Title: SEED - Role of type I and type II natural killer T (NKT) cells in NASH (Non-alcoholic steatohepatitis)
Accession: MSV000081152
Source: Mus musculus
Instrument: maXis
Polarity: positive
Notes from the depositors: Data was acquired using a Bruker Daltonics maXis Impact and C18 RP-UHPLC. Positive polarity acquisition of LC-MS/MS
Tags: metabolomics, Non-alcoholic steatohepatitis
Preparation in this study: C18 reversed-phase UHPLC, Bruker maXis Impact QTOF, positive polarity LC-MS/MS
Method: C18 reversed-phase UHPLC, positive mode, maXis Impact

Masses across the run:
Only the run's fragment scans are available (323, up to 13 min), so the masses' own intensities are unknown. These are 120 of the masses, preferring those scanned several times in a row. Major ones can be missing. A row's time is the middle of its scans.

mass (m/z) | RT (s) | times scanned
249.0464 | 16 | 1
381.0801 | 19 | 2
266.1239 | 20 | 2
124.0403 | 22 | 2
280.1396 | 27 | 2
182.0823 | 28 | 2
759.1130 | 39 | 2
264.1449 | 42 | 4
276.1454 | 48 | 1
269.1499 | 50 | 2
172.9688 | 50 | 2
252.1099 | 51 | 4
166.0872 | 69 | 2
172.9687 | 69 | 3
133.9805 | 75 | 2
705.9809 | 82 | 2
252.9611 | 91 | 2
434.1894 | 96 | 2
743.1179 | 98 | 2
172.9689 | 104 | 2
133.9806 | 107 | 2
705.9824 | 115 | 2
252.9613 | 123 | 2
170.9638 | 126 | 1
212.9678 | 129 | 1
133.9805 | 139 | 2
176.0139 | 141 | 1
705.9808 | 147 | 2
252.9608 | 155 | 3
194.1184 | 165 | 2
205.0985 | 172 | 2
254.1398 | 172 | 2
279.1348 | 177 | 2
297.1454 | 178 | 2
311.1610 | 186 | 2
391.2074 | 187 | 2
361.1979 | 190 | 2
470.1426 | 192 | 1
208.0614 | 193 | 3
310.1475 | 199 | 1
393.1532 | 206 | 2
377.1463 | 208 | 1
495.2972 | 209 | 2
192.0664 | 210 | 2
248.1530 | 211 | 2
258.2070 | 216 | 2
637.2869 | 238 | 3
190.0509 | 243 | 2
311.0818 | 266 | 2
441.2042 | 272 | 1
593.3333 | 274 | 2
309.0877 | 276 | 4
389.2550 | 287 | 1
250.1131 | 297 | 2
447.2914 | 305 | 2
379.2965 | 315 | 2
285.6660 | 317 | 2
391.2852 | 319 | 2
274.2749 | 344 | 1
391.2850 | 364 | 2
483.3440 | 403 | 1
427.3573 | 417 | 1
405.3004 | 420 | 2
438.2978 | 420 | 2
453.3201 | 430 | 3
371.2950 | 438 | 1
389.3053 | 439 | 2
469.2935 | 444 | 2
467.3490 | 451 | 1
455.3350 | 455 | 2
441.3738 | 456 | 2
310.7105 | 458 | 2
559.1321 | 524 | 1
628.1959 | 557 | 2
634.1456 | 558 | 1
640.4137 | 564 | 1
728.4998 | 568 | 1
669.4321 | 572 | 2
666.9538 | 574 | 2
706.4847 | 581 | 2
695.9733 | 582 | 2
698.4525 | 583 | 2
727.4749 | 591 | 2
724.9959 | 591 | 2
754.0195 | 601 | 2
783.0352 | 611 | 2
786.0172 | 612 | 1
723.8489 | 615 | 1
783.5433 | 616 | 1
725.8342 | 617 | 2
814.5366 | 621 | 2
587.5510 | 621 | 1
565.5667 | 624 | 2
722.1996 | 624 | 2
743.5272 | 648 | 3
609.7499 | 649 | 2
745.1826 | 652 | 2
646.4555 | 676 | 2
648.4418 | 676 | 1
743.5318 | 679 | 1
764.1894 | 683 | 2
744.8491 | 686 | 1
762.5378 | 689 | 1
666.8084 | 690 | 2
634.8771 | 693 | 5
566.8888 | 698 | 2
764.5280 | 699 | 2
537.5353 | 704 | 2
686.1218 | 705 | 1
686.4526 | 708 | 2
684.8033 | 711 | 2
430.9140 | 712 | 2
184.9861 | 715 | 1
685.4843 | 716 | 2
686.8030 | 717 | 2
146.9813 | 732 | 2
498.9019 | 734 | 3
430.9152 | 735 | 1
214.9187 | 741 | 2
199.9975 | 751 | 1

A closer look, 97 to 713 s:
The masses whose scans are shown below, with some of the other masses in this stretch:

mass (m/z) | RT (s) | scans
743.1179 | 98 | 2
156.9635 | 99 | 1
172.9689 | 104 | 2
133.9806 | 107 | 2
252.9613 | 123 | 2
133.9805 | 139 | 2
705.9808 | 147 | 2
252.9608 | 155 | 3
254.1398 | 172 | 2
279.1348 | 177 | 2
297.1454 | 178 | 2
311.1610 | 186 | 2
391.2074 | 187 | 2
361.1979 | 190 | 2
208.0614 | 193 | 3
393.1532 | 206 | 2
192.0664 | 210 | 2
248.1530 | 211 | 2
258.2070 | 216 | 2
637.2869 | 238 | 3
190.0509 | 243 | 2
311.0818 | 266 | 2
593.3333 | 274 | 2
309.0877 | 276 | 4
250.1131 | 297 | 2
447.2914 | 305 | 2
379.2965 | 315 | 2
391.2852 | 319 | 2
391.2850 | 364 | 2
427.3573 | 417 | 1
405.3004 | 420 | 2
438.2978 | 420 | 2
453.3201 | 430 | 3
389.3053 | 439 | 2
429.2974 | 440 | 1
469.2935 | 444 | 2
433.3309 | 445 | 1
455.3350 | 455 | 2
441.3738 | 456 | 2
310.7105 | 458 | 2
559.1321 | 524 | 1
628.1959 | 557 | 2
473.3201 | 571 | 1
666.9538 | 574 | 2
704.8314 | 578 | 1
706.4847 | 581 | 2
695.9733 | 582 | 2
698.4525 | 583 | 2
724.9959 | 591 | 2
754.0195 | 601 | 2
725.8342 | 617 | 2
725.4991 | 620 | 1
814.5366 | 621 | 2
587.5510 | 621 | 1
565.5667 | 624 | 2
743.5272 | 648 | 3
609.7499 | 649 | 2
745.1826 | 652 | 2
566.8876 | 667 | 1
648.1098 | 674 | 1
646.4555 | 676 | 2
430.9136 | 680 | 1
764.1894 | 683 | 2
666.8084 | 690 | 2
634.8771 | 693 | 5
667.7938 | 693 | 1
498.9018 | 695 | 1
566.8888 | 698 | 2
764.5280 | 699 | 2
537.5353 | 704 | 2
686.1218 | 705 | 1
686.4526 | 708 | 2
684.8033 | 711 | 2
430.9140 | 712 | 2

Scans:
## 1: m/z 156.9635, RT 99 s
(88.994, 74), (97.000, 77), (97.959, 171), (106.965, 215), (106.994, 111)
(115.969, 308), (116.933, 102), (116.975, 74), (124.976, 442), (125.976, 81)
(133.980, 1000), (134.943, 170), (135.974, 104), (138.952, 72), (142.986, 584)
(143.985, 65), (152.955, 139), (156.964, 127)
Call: Likely inorganic or metal-containing ion.

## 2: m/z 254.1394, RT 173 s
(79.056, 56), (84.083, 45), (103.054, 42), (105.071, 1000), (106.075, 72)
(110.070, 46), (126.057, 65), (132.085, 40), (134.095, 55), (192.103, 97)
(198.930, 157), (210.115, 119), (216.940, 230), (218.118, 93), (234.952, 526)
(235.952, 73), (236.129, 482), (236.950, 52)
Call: Best ion formula, uncertain: C13H20NO4+. This ion alone may not settle the call.

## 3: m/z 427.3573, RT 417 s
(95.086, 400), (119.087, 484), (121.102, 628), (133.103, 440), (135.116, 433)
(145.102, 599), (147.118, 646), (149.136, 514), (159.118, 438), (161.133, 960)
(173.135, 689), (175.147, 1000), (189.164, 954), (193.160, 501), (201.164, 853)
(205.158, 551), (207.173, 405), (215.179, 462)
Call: Fragment formulas: 201.164 C15H21+, 161.133 C12H17+, 147.118 C11H15+, 121.102 C9H13+. Composition C29H47O2+; not identified further.

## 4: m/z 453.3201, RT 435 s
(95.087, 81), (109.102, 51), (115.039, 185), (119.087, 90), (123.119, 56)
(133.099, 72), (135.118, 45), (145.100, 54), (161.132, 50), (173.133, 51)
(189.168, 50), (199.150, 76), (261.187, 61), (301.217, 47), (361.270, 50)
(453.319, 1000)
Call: C24H46NaO6+; most likely C24H46O6 as [M+Na]+. No structure assigned. This scan alone may not settle the call.

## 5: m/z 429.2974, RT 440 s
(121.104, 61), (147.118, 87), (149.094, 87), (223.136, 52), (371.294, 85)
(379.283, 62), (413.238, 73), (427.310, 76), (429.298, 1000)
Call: Best ion formula, uncertain: C25H42NaO4+. This scan alone may not settle the call.

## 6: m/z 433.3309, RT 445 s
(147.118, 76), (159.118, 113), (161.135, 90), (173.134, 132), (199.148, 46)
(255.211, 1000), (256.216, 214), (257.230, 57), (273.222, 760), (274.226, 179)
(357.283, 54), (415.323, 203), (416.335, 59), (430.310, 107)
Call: Tentatively Barbourgenin, CC1C2C(CC3C4CCC5CC(O)CCC5(C)C4CCC32C)OC12CCC(CO)CO2 or a related isomer (C27H44O4, [M+H]+).

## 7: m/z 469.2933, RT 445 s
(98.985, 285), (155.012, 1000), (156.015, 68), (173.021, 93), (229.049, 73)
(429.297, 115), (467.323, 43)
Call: Assigned ions: 229.049 C6H14O7P+, 155.012 C3H8O5P+, 98.985 H4O4P+. Tentatively the lipid LPG O-16:1 (C22H45O8P, [M+H]+).

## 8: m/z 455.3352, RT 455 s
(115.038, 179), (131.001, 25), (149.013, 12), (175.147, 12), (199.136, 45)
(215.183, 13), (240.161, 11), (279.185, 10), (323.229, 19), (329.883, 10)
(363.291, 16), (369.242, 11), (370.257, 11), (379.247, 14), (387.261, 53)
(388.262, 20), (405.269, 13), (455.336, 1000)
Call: C24H48NaO6+; most likely C24H48O6 as [M+Na]+. No structure assigned. This scan alone may not settle the call.

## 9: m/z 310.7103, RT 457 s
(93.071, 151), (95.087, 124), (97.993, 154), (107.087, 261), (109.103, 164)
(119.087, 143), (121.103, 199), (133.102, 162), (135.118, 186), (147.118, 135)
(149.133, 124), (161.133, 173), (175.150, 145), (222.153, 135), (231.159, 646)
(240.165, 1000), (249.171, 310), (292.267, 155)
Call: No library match. No confident formula. Small ions: 109.103 C8H13+, 95.087 C7H11+, 93.071 C7H9+.

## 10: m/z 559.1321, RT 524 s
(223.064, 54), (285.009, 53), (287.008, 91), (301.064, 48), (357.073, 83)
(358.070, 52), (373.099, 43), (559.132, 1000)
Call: Likely siloxane background ion. This scan alone may not settle the call.

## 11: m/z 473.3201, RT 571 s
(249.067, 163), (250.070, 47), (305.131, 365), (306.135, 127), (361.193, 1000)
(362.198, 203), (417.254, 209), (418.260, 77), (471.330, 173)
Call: C29H46O3P+; most likely C29H45O3P as [M+H]+. No structure assigned. Likely class: Benzene and substituted derivatives. This scan alone may not settle the call.
Ranked candidates for C29H45O3P [M+H]+:
bis(2,4-ditert-butylphenyl) methyl phosphite, COP(Oc1ccc(C(C)(C)C)cc1C(C)(C)C)Oc1ccc(C(C)(C)C)cc1C(C)(C)C 0.21
CC(C)(C)c1ccc(OP(C)(=O)Oc2ccc(C(C)(C)C)cc2C(C)(C)C)c(C(C)(C)C)c1 0.07
Cc1cc(C(C)(C)C)c(OP(O)Oc2ccc(C(C)(C)C)cc2C(C)(C)C)c(C(C)(C)C)c1 0.03
other 0.69

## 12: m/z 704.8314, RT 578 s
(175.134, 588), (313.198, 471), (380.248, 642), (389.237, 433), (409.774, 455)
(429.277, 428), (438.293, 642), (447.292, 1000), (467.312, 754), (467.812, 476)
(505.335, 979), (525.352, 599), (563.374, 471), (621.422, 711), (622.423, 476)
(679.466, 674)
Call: Likely siloxane background ion. This scan alone may not settle the call.

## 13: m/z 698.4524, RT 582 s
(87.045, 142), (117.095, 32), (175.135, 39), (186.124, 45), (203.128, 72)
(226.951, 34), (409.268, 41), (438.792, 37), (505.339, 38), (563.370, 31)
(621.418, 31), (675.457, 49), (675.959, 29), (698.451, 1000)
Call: Likely siloxane background ion. This scan alone may not settle the call.

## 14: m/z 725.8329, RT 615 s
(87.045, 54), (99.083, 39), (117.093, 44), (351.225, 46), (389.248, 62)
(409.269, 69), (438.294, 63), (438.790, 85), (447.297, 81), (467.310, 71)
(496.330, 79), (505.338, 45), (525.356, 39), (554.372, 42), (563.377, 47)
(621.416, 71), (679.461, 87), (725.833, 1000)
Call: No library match. No confident formula. Small ions: 87.045 C4H7O2+.

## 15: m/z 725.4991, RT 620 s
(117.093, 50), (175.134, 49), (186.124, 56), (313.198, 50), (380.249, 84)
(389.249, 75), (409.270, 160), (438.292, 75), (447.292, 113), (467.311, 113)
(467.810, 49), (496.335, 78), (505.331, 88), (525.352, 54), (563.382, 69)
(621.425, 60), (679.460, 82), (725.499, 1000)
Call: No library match. No confident formula. Mass differences fit C2H6O to 679.460. Small ions: 117.093 C6H13O2+.

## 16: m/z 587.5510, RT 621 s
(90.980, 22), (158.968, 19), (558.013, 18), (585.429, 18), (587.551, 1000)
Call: Likely inorganic or metal-containing ion. This scan alone may not settle the call.

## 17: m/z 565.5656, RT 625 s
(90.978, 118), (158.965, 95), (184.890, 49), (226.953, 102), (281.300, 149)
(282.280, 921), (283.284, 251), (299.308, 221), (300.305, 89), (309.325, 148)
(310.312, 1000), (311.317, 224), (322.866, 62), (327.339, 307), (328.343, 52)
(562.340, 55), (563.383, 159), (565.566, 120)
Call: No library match. Candidate ion formulas, none certain: C36H73N2O2+, score 0.11.

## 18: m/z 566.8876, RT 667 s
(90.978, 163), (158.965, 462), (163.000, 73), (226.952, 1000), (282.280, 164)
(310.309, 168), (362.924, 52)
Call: Likely salt cluster ion.

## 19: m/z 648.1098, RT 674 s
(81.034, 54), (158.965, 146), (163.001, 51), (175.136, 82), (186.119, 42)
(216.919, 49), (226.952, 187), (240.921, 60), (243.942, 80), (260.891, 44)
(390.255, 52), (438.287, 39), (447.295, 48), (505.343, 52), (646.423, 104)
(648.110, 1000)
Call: Likely inorganic or metal-containing ion. This scan alone may not settle the call.

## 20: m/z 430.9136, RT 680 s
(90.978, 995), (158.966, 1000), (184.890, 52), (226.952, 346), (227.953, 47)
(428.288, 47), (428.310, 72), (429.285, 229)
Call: Likely salt cluster ion.

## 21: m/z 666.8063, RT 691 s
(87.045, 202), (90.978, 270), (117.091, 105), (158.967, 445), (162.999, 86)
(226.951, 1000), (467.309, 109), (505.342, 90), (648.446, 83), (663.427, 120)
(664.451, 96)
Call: Likely inorganic or metal-containing ion.

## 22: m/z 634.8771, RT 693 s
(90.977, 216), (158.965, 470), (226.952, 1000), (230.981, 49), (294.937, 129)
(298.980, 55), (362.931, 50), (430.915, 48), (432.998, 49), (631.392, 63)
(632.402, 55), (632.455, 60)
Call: Likely salt cluster ion.

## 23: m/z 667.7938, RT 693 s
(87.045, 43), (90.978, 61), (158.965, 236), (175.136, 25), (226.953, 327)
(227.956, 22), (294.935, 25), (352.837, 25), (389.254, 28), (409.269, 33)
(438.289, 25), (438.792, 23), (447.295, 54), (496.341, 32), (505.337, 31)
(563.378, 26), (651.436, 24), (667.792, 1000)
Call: Likely inorganic or metal-containing ion. This scan alone may not settle the call.

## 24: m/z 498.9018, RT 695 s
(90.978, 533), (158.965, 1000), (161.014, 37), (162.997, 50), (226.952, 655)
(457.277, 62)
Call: Likely salt cluster ion.

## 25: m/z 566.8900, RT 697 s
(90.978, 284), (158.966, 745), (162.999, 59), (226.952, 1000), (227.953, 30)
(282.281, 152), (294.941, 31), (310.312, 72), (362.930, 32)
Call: Likely salt cluster ion.

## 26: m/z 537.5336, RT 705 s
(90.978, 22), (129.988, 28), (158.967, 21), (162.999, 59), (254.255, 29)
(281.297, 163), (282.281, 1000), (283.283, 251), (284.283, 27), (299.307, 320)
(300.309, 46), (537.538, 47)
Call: Tentatively N-[2-(hexadecanoylamino)ethyl]hexadecanamide, CCCCCCCCCCCCCCCC(=O)NCCNC(=O)CCCCCCCCCCCCCCC or a related isomer (C34H68N2O2, [M+H]+). Likely class: Fatty Acyls.

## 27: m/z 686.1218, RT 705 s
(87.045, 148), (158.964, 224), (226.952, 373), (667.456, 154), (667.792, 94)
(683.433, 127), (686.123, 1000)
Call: Likely inorganic or metal-containing ion.

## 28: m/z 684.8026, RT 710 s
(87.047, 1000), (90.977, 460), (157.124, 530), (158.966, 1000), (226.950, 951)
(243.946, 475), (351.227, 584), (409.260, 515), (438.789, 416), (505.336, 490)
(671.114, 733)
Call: Likely inorganic or metal-containing ion. This scan alone may not settle the call.

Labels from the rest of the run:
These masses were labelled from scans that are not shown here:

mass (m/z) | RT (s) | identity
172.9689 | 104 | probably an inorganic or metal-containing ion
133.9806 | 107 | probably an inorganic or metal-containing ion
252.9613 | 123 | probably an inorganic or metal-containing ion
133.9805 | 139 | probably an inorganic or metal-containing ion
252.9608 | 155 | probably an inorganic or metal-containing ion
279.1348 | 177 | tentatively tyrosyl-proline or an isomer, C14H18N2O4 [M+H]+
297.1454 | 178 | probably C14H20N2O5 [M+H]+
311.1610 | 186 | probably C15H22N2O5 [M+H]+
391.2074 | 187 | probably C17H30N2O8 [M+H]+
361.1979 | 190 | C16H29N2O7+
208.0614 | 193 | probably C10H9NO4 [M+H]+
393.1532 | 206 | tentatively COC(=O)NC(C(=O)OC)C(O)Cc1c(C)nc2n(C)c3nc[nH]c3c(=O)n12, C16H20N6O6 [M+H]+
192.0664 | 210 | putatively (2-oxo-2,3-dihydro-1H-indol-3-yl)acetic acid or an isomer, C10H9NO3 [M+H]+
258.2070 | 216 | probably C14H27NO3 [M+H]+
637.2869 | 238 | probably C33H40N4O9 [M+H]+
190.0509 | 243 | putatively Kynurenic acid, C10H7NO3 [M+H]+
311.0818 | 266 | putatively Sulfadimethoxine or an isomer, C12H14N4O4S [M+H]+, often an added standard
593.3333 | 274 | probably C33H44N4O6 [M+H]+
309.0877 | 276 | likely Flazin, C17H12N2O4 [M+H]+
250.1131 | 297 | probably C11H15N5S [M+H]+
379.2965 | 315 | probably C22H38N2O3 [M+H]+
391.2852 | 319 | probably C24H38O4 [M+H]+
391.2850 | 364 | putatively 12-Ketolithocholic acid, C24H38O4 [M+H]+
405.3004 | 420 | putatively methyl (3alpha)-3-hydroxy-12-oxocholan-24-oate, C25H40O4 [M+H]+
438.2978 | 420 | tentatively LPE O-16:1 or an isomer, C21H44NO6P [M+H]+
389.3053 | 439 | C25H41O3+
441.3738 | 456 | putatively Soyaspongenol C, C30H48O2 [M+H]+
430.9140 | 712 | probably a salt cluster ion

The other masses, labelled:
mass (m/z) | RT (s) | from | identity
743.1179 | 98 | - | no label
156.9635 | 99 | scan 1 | probably an inorganic or metal-containing ion
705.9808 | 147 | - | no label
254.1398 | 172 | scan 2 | tentatively C13H20NO4+
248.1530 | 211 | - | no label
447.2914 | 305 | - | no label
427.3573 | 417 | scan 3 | C29H47O2+
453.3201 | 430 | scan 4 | probably C24H46O6 [M+Na]+
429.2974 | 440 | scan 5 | tentatively C25H42NaO4+
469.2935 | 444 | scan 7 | tentatively LPG O-16:1, C22H45O8P [M+H]+
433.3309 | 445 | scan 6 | tentatively Barbourgenin or an isomer, C27H44O4 [M+H]+
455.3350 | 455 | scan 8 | probably C24H48O6 [M+Na]+
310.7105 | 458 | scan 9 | no label
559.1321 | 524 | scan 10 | probably a siloxane background ion
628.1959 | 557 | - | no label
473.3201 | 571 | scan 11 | probably C29H45O3P [M+H]+
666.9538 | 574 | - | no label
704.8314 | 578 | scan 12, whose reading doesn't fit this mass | no label
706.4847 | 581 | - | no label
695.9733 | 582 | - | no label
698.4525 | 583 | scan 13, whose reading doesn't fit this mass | no label
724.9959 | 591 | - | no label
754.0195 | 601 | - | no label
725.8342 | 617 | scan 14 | no label
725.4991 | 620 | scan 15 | no label
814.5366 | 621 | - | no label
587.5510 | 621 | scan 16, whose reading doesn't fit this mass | no label
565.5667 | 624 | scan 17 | no label
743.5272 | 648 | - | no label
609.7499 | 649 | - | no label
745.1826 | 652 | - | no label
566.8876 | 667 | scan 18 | probably a salt cluster ion
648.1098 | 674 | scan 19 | probably an inorganic or metal-containing ion
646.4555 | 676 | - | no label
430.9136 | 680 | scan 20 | probably a salt cluster ion
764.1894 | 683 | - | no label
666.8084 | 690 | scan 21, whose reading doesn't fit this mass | no label
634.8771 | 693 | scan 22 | probably a salt cluster ion
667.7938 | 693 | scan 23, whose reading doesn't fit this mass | no label
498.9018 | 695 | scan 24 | probably a salt cluster ion
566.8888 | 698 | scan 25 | probably a salt cluster ion
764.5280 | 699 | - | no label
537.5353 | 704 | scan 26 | tentatively N-[2-(hexadecanoylamino)ethyl]hexadecanamide or an isomer, C34H68N2O2 [M+H]+, usually a lab contaminant
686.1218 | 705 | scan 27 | probably an inorganic or metal-containing ion
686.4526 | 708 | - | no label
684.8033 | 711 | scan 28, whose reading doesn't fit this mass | no label